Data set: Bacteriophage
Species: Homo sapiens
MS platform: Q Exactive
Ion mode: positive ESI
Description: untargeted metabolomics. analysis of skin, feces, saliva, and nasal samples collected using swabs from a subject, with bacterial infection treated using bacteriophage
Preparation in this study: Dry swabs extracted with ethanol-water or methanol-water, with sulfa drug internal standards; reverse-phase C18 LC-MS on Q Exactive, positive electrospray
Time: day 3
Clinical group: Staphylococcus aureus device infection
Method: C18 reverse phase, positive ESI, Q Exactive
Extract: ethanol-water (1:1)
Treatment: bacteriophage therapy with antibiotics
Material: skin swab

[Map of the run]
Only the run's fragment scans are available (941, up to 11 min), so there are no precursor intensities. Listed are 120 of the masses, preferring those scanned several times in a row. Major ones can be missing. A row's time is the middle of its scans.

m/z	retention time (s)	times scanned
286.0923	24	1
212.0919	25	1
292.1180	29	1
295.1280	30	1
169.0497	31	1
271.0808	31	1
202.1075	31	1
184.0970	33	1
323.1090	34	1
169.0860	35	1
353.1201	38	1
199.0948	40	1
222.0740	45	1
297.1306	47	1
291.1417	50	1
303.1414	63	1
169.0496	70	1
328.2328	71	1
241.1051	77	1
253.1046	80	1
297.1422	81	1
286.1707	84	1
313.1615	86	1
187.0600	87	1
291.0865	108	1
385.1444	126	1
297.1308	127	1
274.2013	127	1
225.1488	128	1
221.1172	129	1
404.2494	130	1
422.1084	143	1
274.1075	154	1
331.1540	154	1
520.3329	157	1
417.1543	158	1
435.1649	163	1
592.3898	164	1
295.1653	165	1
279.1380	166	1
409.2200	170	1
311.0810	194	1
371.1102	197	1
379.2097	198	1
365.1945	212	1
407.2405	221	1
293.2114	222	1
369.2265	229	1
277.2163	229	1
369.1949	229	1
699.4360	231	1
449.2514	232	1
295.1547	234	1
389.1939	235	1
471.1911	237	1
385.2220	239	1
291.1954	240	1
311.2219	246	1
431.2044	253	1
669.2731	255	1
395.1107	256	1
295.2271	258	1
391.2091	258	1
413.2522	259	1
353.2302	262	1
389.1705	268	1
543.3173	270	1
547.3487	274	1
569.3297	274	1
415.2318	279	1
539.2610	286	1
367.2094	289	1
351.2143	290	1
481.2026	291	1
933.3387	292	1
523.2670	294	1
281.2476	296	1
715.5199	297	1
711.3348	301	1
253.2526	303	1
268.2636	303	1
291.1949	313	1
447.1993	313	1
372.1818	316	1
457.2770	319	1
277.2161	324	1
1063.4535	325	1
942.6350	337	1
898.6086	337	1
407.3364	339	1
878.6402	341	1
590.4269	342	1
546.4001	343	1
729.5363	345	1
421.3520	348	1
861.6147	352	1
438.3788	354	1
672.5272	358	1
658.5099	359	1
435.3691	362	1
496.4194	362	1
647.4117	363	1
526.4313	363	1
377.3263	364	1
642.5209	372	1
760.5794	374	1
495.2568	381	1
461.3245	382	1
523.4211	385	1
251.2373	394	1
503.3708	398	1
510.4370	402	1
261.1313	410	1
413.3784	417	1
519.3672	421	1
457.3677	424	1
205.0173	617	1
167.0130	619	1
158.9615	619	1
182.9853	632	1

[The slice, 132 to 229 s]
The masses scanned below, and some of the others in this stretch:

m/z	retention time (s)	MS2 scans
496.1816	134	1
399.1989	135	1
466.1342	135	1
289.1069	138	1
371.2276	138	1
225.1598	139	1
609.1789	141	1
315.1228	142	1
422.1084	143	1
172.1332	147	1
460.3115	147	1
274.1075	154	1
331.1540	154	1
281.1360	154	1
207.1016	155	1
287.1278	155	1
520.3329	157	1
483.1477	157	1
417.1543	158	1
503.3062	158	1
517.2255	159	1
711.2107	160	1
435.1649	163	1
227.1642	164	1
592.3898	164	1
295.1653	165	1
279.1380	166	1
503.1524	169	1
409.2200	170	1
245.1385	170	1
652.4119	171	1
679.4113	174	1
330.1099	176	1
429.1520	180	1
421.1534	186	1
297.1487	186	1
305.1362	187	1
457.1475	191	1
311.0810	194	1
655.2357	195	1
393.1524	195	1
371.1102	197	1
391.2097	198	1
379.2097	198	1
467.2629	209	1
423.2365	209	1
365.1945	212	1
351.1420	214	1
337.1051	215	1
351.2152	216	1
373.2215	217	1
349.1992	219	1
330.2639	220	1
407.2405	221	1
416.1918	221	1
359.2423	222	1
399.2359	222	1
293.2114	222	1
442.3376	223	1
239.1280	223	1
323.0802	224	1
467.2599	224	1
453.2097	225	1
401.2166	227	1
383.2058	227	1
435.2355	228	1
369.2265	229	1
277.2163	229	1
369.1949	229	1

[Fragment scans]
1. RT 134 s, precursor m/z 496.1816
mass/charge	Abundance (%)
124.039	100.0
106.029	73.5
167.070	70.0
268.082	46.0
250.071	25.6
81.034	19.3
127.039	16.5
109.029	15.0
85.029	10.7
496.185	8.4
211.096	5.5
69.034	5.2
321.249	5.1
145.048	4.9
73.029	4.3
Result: Ion formula C23H30NO11+; adduct and structure open. (p = 0.99).
Fragment ions:
- 69.034 C4H5O+
- 73.029 C3H5O2+
- 81.034 C5H5O+
- 85.029 C4H5O2+
- 106.029 C6H4NO+
- 109.029 C6H5O2+
- 124.039 C6H6NO2+
- 127.039 C6H7O3+
- 167.070 C9H11O3+
- 211.096 C11H15O4+
- 250.071 C12H12NO5+
- 268.082 C12H14NO6+
- 496.185 precursor

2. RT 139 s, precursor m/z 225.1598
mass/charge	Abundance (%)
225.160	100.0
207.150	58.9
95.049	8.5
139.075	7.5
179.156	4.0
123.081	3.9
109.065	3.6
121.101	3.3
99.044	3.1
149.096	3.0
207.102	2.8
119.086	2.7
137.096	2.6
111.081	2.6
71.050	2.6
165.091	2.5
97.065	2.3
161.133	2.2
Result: C12H21N2O2+; most likely C12H20N2O2 as [M+H]+. No structure assigned. (p = 0.92).
Fragment ions:
- 71.050 C4H7O+
- 95.049 C6H7O+
- 99.044 C5H7O2+
- 109.065 C7H9O+
- 111.081 C7H11O+
- 119.086 C9H11+
- 121.101 C9H13+
- 123.081 C8H11O+
- 137.096 C9H13O+ (C3H8N2O lost)
- 139.075 C8H11O2+ (C4H10N2 lost)
- 149.096 C10H13O+ (C2H8N2O lost)
- 165.091 C10H13O2+ (C2H8N2 lost)
- 207.150 C12H19N2O+ (H2O lost)
- 225.160 precursor
Ranked candidates for C12H20N2O2 [M+H]+:
- 8-(1-methylimidazol-2-yl)octanoic acid, Cn1ccnc1CCCCCCCC(=O)O: 34%
- 9-(1H-imidazol-2-yl)nonanoic acid, O=C(O)CCCCCCCCc1ncc[nH]1: 4%
- other: 62%

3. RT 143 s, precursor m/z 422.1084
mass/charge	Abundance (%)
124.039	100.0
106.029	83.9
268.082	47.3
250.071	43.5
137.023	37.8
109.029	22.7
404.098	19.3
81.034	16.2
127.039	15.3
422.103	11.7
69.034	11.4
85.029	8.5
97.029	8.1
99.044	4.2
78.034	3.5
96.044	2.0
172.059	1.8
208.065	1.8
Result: Ion formula C19H20NO10+; adduct and structure open. (p = 1.00).
Fragment ions:
- 69.034 C4H5O+
- 81.034 C5H5O+
- 85.029 C4H5O2+
- 97.029 C5H5O2+
- 99.044 C5H7O2+
- 106.029 C6H4NO+
- 109.029 C6H5O2+
- 124.039 C6H6NO2+
- 127.039 C6H7O3+
- 137.023 C7H5O3+
- 250.071 C12H12NO5+
- 268.082 C12H14NO6+
- 404.098 C19H18NO9+ (H2O lost)

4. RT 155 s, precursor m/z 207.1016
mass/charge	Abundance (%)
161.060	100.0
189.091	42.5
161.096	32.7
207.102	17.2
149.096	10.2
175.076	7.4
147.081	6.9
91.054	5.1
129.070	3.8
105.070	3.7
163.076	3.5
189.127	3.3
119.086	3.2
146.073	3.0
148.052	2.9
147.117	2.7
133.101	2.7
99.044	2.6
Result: C12H15O3+; most likely C12H14O3 as [M+H]+. No structure assigned. (p = 0.95).
Fragment ions:
- 91.054 C7H7+
- 147.081 C10H11O+ (C2H4O2 lost)
- 149.096 C10H13O+ (C2H2O2 lost)
- 161.060 C10H9O2+ (C2H6O lost)
- 161.096 C11H13O+ (CH2O2 lost)
- 175.076 C11H11O2+ (CH4O lost)
- 189.091 C12H13O2+ (H2O lost)
- 207.102 precursor
Ranked candidates for C12H14O3 [M+H]+:
- COc1cc(CCCO)cc2ccoc12: 43%
- other: 57%

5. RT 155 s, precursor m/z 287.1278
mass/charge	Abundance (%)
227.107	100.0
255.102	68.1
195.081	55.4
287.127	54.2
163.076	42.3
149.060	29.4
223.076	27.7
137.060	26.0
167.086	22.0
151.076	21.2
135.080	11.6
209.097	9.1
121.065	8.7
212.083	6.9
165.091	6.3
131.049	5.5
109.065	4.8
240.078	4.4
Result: Ion formula C17H19O4+; adduct and structure open. (p = 1.00). Class: Stilbenes.
Fragment ions:
- 109.065 C7H9O+
- 121.065 C8H9O+
- 131.049 C9H7O+
- 135.080 C9H11O+
- 137.060 C8H9O2+
- 149.060 C9H9O2+
- 151.076 C9H11O2+
- 163.076 C10H11O2+
- 165.091 C10H13O2+
- 167.086 C13H11+
- 195.081 C14H11O+ (C3H8O3 lost)
- 209.097 C15H13O+ (C2H6O3 lost)
- 223.076 C15H11O2+
- 227.107 C15H15O2+ (C2H4O2 lost)
- 255.102 C16H15O3+ (CH4O lost)
- 287.127 precursor

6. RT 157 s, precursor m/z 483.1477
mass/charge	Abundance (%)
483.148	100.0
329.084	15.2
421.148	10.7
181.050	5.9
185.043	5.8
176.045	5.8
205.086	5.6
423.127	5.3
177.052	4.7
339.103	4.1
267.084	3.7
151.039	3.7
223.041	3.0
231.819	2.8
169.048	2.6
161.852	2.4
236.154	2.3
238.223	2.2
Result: C20H28NaO12+; most likely C20H28O12 as [M+Na]+. No structure assigned. (p = 0.91). Class: Saccharolipids.
Fragment ions:
- 151.039 C8H7O3+
- 169.048 C6H10NaO4+
- 176.045 C8H9NaO3+•
- 177.052 C8H10NaO3+
- 181.050 C9H9O4+
- 205.086 C12H13O3+
- 267.084 C11H16NaO6+
- 329.084 C12H18NaO9+
- 421.148 C19H26NaO9+ (CH2O3 lost)
- 423.127 C18H24NaO10+ (C2H4O2 lost)
- 483.148 precursor
Ranked candidates for C20H28O12 [M+Na]+:
- COc1ccc(OC2OC(COC(=O)CC(C)(O)CC(=O)O)C(O)C(O)C2O)cc1OC: 18%
- other: 82%

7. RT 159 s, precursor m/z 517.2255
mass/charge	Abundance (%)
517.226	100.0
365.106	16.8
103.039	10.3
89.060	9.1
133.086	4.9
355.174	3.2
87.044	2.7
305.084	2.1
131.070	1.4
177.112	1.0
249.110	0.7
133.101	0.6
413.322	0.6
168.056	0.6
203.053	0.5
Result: C22H38NaO12+; most likely C22H38O12 as [M+Na]+. No structure assigned. (p = 0.99).
Fragment ions:
- 87.044 C4H7O2+
- 89.060 C4H9O2+
- 103.039 C4H7O3+
- 131.070 C6H11O3+
- 133.086 C6H13O3+
- 177.112 C8H17O4+
- 249.110 C12H18NaO4+
- 305.084 C10H18NaO9+
- 355.174 C16H28NaO7+
- 365.106 C12H22NaO11+
- 517.226 precursor

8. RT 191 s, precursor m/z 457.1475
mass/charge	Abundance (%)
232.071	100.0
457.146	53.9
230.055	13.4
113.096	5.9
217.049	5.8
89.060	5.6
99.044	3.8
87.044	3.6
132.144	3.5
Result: C22H26NaO9+; most likely C22H26O9 as [M+Na]+. No structure assigned. (p = 0.90).
Fragment ions:
- 89.060 C4H9O2+
- 113.096 C7H13O+
- 230.055 C11H11NaO4+•
- 232.071 C11H13NaO4+•
- 457.146 precursor
Ranked candidates for C22H26O9 [M+Na]+:
- COc1cc(C(=O)C(CO)Oc2c(OC)cc(C=CCO)cc2OC)cc(OC)c1O (in silico): 12%
- COc1cc(C(O)C(CO)Oc2c(OC)cc(C=CCO)cc2OC)cc2c1OCO2 (in silico): 5%
- other: 83%

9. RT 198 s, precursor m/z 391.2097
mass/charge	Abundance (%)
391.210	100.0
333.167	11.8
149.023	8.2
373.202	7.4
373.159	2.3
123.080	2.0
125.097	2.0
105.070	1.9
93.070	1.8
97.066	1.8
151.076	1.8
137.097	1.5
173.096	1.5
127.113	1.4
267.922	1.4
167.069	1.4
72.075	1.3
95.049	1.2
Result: Ion formula C20H32NaO6+; adduct and structure open. (p = 0.94).
Fragment ions:
- 93.070 C7H9+
- 95.049 C6H7O+
- 97.066 C6H9O+
- 105.070 C8H9+
- 123.080 C8H11O+
- 125.097 C8H13O+
- 137.097 C9H13O+
- 149.023 C8H5O3+
- 151.076 C9H11O2+
- 167.069 C7H12NaO3+
- 173.096 C12H13O+
- 333.167 C17H26NaO5+ (C3H6O lost)
- 391.210 precursor

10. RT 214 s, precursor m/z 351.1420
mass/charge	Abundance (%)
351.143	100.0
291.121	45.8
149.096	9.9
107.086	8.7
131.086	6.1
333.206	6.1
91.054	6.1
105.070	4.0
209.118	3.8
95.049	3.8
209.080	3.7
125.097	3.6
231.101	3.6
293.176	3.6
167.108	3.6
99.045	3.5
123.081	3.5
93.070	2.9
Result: C16H24NaO7+; most likely C16H24O7 as [M+Na]+. No structure assigned. (p = 0.94).
Fragment ions:
- 91.054 C7H7+
- 93.070 C7H9+
- 95.049 C6H7O+
- 99.045 C5H7O2+
- 105.070 C8H9+
- 107.086 C8H11+
- 123.081 C8H11O+
- 125.097 C8H13O+
- 131.086 C10H11+
- 149.096 C10H13O+
- 167.108 C10H15O2+
- 209.080 C9H14NaO4+
- 231.101 C14H15O3+
- 291.121 C14H20NaO5+ (C2H4O2 lost)
- 351.143 precursor

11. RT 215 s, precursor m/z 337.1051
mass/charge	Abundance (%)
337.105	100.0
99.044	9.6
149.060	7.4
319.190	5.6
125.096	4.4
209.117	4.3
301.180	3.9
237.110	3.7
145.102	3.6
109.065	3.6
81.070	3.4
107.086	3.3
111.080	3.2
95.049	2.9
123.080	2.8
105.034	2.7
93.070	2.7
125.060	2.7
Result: Tentative composition C18H18NaO5+. The call may need more than this one scan. (p = 0.62).
Fragment ions:
- 81.070 C6H9+
- 93.070 C7H9+
- 95.049 C6H7O+
- 99.044 C5H7O2+
- 105.034 C7H5O+
- 107.086 C8H11+
- 109.065 C7H9O+
- 111.080 C7H11O+
- 123.080 C8H11O+
- 125.060 C7H9O2+
- 125.096 C8H13O+
- 145.102 C11H13+
- 149.060 C9H9O2+
- 337.105 precursor

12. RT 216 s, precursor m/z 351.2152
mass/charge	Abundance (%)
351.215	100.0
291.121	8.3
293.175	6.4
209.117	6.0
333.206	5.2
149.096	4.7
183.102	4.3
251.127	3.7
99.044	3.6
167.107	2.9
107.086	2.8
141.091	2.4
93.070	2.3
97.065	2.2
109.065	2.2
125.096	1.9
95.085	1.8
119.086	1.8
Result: Losses from the precursor: H2O to 333.206. By mass alone: 149.096 C10H13O+, 141.091 C8H13O2+, 125.096 C8H13O+, 119.086 C9H11+, 109.065 C7H9O+, 107.086 C8H11+, 99.044 C5H7O2+, 97.065 C6H9O+, 95.085 C7H11+, 93.070 C7H9+.

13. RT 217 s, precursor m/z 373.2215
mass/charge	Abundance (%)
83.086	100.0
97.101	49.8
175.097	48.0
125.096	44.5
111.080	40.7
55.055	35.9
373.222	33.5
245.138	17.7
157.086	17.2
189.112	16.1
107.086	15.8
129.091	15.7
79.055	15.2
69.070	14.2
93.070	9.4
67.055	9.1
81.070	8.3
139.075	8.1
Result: Tentative composition C19H33O7+. (p = 0.88).
Fragment ions:
- 55.055 C4H7+
- 67.055 C5H7+
- 69.070 C5H9+
- 79.055 C6H7+
- 81.070 C6H9+
- 83.086 C6H11+
- 93.070 C7H9+
- 97.101 C7H13+
- 107.086 C8H11+
- 111.080 C7H11O+
- 125.096 C8H13O+
- 129.091 C7H13O2+
- 139.075 C8H11O2+
- 157.086 C8H13O3+
- 175.097 C8H15O4+
- 189.112 C9H17O4+
- 245.138 C12H21O5+
- 373.222 precursor

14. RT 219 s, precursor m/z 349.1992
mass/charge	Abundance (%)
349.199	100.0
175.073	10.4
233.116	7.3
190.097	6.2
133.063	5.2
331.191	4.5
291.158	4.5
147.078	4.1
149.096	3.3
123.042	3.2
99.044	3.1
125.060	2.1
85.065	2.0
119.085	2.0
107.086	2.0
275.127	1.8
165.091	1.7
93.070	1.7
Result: Tentative composition C18H30NaO5+. (p = 0.56).
Fragment ions:
- 85.065 C5H9O+
- 93.070 C7H9+
- 99.044 C5H7O2+
- 107.086 C8H11+
- 119.085 C9H11+
- 123.042 C5H8NaO2+
- 125.060 C7H9O2+
- 133.063 C7H10NaO+
- 147.078 C8H12NaO+
- 149.096 C10H13O+
- 165.091 C10H13O2+
- 175.073 C9H12NaO2+
- 233.116 C12H18NaO3+
- 349.199 precursor

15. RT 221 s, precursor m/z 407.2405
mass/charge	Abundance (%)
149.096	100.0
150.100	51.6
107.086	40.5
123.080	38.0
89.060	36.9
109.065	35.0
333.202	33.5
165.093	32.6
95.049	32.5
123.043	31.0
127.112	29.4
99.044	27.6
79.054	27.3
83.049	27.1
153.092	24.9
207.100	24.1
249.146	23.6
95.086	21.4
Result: By mass alone: 149.096 C10H13O+, 127.112 C8H15O+, 123.080 C8H11O+, 109.065 C7H9O+, 107.086 C8H11+, 99.044 C5H7O2+, 95.086 C7H11+, 95.049 C6H7O+, 89.060 C4H9O2+, 83.049 C5H7O+, 79.054 C6H7+. Often a marker: 89.060 (polyethylene glycol unit); isomers are possible.

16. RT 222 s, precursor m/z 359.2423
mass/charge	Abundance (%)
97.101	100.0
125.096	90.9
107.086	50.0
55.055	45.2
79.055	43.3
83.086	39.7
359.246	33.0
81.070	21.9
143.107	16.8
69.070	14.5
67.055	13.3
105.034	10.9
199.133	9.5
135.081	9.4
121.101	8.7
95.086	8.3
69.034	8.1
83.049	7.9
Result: Candidate ion formulas, none certain: C19H35O6+, score 0.68. The first would be C19H34O6 as [M+H]+. Under C19H35O6+: peaks explained: 199.133 C11H19O3+, 143.107 C8H15O2+, 135.081 C9H11O+, 125.096 C8H13O+, 121.101 C9H13+, 107.086 C8H11+, 105.034 C7H5O+, 97.101 C7H13+, 95.086 C7H11+, 83.086 C6H11+, 83.049 C5H7O+, 81.070 C6H9+, 79.055 C6H7+, 69.070 C5H9+, 69.034 C4H5O+, 67.055 C5H7+, 55.055 C4H7+.

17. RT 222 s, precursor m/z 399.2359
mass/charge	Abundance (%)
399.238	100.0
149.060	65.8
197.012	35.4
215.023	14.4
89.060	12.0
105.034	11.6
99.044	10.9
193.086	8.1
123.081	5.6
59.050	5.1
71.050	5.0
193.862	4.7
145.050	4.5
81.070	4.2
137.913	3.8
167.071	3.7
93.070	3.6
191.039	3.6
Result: By mass alone: 167.071 C9H11O3+, 145.050 C6H9O4+, 123.081 C8H11O+, 99.044 C5H7O2+, 93.070 C7H9+, 89.060 C4H9O2+, 81.070 C6H9+, 71.050 C4H7O+, 59.050 C3H7O+. Often a marker: 89.060 (polyethylene glycol unit); isomers are possible.

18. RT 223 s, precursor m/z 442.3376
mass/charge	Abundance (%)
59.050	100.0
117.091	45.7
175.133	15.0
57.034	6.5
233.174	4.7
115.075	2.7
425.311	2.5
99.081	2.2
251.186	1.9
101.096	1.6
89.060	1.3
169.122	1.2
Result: Likely PPG (7), CC(O)COC(C)COC(C)COC(C)COC(C)COC(C)COC(C)CO (C21H44O8, [M+NH4]+). (p = 0.86). Class: Organooxygen compounds.
Fragment ions:
- 57.034 C3H5O+
- 59.050 C3H7O+
- 117.091 C6H13O2+
- 175.133 C9H19O3+
- 233.174 C12H25O4+
Ranked candidates for C21H44O8 [M+NH4]+:
- PPG (7), CC(O)COC(C)COC(C)COC(C)COC(C)COC(C)COC(C)CO: 86%
- CC(O)COCC(C)OCC(C)OCC(C)OCC(C)OCC(C)OCC(C)O: 3%
- other: 11%

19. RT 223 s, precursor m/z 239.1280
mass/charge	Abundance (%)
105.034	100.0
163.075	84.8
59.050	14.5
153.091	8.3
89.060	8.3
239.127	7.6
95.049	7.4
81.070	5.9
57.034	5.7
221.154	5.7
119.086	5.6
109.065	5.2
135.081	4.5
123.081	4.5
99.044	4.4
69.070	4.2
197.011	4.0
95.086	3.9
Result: C13H19O4+; most likely C13H18O4 as [M+H]+. No structure assigned. (p = 0.86). Class: Benzene and substituted derivatives.
Fragment ions:
- 57.034 C3H5O+
- 59.050 C3H7O+
- 69.070 C5H9+
- 81.070 C6H9+
- 89.060 C4H9O2+
- 95.049 C6H7O+
- 99.044 C5H7O2+
- 105.034 C7H5O+
- 109.065 C7H9O+
- 119.086 C9H11+
- 123.081 C8H11O+
- 135.081 C9H11O+
- 153.091 C9H13O2+ (C4H6O2 lost)
- 163.075 C10H11O2+ (C3H8O2 lost)
- 239.127 precursor

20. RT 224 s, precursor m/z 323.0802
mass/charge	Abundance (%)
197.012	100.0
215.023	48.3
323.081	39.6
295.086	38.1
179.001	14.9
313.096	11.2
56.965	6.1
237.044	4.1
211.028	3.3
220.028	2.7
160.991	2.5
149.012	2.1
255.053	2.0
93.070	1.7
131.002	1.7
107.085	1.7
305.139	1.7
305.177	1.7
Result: Likely metal adduct ion. (p = 0.71)

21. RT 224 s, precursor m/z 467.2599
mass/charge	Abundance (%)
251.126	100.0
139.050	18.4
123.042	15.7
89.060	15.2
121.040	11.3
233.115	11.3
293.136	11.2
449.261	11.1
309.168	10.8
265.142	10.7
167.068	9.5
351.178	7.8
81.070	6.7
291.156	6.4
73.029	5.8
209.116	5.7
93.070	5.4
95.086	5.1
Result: Candidate ion formulas, none certain: C21H35N6O6+, score 0.41. By mass alone: 139.050 C6H7N2O2+, 95.086 C7H11+, 93.070 C7H9+, 89.060 C4H9O2+, 81.070 C6H9+, 73.029 C3H5O2+. Often a marker: 89.060 (polyethylene glycol unit); isomers are possible.

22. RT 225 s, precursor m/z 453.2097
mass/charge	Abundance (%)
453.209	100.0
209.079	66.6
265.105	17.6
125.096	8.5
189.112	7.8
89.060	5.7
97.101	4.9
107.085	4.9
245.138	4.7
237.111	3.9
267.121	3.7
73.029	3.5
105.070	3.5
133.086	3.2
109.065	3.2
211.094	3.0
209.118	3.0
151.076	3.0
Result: C21H34NaO9+; most likely C21H34O9 as [M+Na]+. No structure assigned. (p = 0.85).
Fragment ions:
- 73.029 C3H5O2+
- 89.060 C4H9O2+
- 97.101 C7H13+
- 105.070 C8H9+
- 107.085 C8H11+
- 109.065 C7H9O+
- 125.096 C8H13O+
- 133.086 C6H13O3+
- 151.076 C9H11O2+
- 189.112 C9H17O4+
- 209.079 C9H14NaO4+
- 209.118 C12H17O3+
- 211.094 C9H16NaO4+
- 237.111 C11H18NaO4+
- 245.138 C12H21O5+
- 265.105 C12H18NaO5+
- 267.121 C12H20NaO5+
- 453.209 precursor

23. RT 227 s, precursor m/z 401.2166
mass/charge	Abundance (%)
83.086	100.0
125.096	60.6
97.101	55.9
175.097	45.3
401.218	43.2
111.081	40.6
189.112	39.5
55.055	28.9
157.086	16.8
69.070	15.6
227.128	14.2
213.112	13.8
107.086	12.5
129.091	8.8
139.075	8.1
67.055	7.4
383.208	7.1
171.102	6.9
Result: Tentative composition C20H33O8+. (p = 0.70).
Fragment ions:
- 55.055 C4H7+
- 67.055 C5H7+
- 69.070 C5H9+
- 83.086 C6H11+
- 97.101 C7H13+
- 107.086 C8H11+
- 111.081 C7H11O+
- 125.096 C8H13O+
- 129.091 C7H13O2+
- 139.075 C8H11O2+
- 157.086 C8H13O3+
- 171.102 C9H15O3+
- 175.097 C8H15O4+
- 189.112 C9H17O4+
- 213.112 C11H17O4+
- 227.128 C12H19O4+
- 383.208 C20H31O7+ (H2O lost)
- 401.218 precursor

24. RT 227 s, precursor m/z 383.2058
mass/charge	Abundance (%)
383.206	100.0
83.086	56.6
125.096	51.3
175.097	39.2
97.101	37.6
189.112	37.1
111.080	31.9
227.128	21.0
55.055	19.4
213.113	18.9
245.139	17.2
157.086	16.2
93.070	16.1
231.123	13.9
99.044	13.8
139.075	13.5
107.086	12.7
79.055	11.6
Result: Tentative composition C18H32NaO7+. This ion alone may not settle the call. (p = 0.70).
Fragment ions:
- 55.055 C4H7+
- 79.055 C6H7+
- 83.086 C6H11+
- 93.070 C7H9+
- 97.101 C7H13+
- 99.044 C5H7O2+
- 107.086 C8H11+
- 111.080 C7H11O+
- 125.096 C8H13O+
- 139.075 C8H11O2+
- 157.086 C8H13O3+
- 175.097 C8H15O4+
- 189.112 C9H17O4+
- 213.113 C11H17O4+
- 227.128 C12H19O4+
- 231.123 C11H19O5+
- 245.139 C12H21O5+
- 383.206 precursor

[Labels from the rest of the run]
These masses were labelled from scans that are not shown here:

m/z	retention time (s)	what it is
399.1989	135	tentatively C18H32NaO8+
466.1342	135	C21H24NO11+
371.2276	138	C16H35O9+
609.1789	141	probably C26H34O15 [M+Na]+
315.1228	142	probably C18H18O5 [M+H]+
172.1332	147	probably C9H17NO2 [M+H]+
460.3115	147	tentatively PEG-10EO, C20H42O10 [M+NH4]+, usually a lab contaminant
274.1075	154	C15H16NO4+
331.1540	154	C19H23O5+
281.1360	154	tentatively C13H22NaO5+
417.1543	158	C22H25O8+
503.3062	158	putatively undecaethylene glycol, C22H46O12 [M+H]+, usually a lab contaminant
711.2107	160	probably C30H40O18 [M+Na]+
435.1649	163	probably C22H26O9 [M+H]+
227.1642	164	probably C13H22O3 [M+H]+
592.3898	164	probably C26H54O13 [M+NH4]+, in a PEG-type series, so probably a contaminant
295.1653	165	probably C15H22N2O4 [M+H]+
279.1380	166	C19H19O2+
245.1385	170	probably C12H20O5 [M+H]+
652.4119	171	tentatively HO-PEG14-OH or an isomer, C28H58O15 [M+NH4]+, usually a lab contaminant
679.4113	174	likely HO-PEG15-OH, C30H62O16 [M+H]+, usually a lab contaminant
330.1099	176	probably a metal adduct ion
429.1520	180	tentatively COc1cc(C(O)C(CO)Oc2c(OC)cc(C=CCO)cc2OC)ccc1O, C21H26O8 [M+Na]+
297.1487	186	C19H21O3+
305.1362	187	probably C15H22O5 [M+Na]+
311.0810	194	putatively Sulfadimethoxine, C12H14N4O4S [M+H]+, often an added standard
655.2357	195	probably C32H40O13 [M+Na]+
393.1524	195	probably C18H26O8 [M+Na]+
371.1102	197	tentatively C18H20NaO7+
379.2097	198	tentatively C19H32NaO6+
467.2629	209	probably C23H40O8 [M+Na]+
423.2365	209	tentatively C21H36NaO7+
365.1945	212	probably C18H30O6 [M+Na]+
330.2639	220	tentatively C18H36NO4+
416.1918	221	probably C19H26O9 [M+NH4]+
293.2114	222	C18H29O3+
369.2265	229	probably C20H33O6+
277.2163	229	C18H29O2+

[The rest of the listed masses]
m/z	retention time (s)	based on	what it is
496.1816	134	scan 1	C23H30NO11+
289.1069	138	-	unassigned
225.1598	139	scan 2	probably C12H20N2O2 [M+H]+
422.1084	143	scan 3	C19H20NO10+
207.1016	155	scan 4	probably C12H14O3 [M+H]+
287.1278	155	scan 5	C17H19O4+
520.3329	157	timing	probably [M+NH4]+ of the molecule that gives 503.3062 (putatively undecaethylene glycol), usually a lab contaminant
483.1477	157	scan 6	probably C20H28O12 [M+Na]+
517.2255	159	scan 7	probably C22H38O12 [M+Na]+
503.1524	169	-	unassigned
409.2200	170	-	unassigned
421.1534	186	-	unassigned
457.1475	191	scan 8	probably C22H26O9 [M+Na]+
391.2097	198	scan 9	C20H32NaO6+
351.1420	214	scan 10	probably C16H24O7 [M+Na]+
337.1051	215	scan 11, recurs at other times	tentatively C18H18NaO5+ (perhaps background, or a peak's tail)
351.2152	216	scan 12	unassigned
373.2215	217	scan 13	tentatively C19H33O7+
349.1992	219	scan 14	tentatively C18H30NaO5+
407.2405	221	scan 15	unassigned
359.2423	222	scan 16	unassigned
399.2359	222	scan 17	unassigned
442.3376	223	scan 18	likely PPG (7), C21H44O8 [M+NH4]+, usually a lab contaminant
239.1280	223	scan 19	probably C13H18O4 [M+H]+
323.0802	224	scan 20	probably a metal adduct ion
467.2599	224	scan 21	unassigned
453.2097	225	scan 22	probably C21H34O9 [M+Na]+
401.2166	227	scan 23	tentatively C20H33O8+
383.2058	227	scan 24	tentatively C18H32NaO7+
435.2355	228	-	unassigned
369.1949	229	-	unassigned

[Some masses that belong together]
- At 158 s, 2 masses probably come from one molecule, putatively undecaethylene glycol (C22H46O12), usually a lab contaminant: 503.3062 [M+H]+ and 520.3329 [M+NH4]+.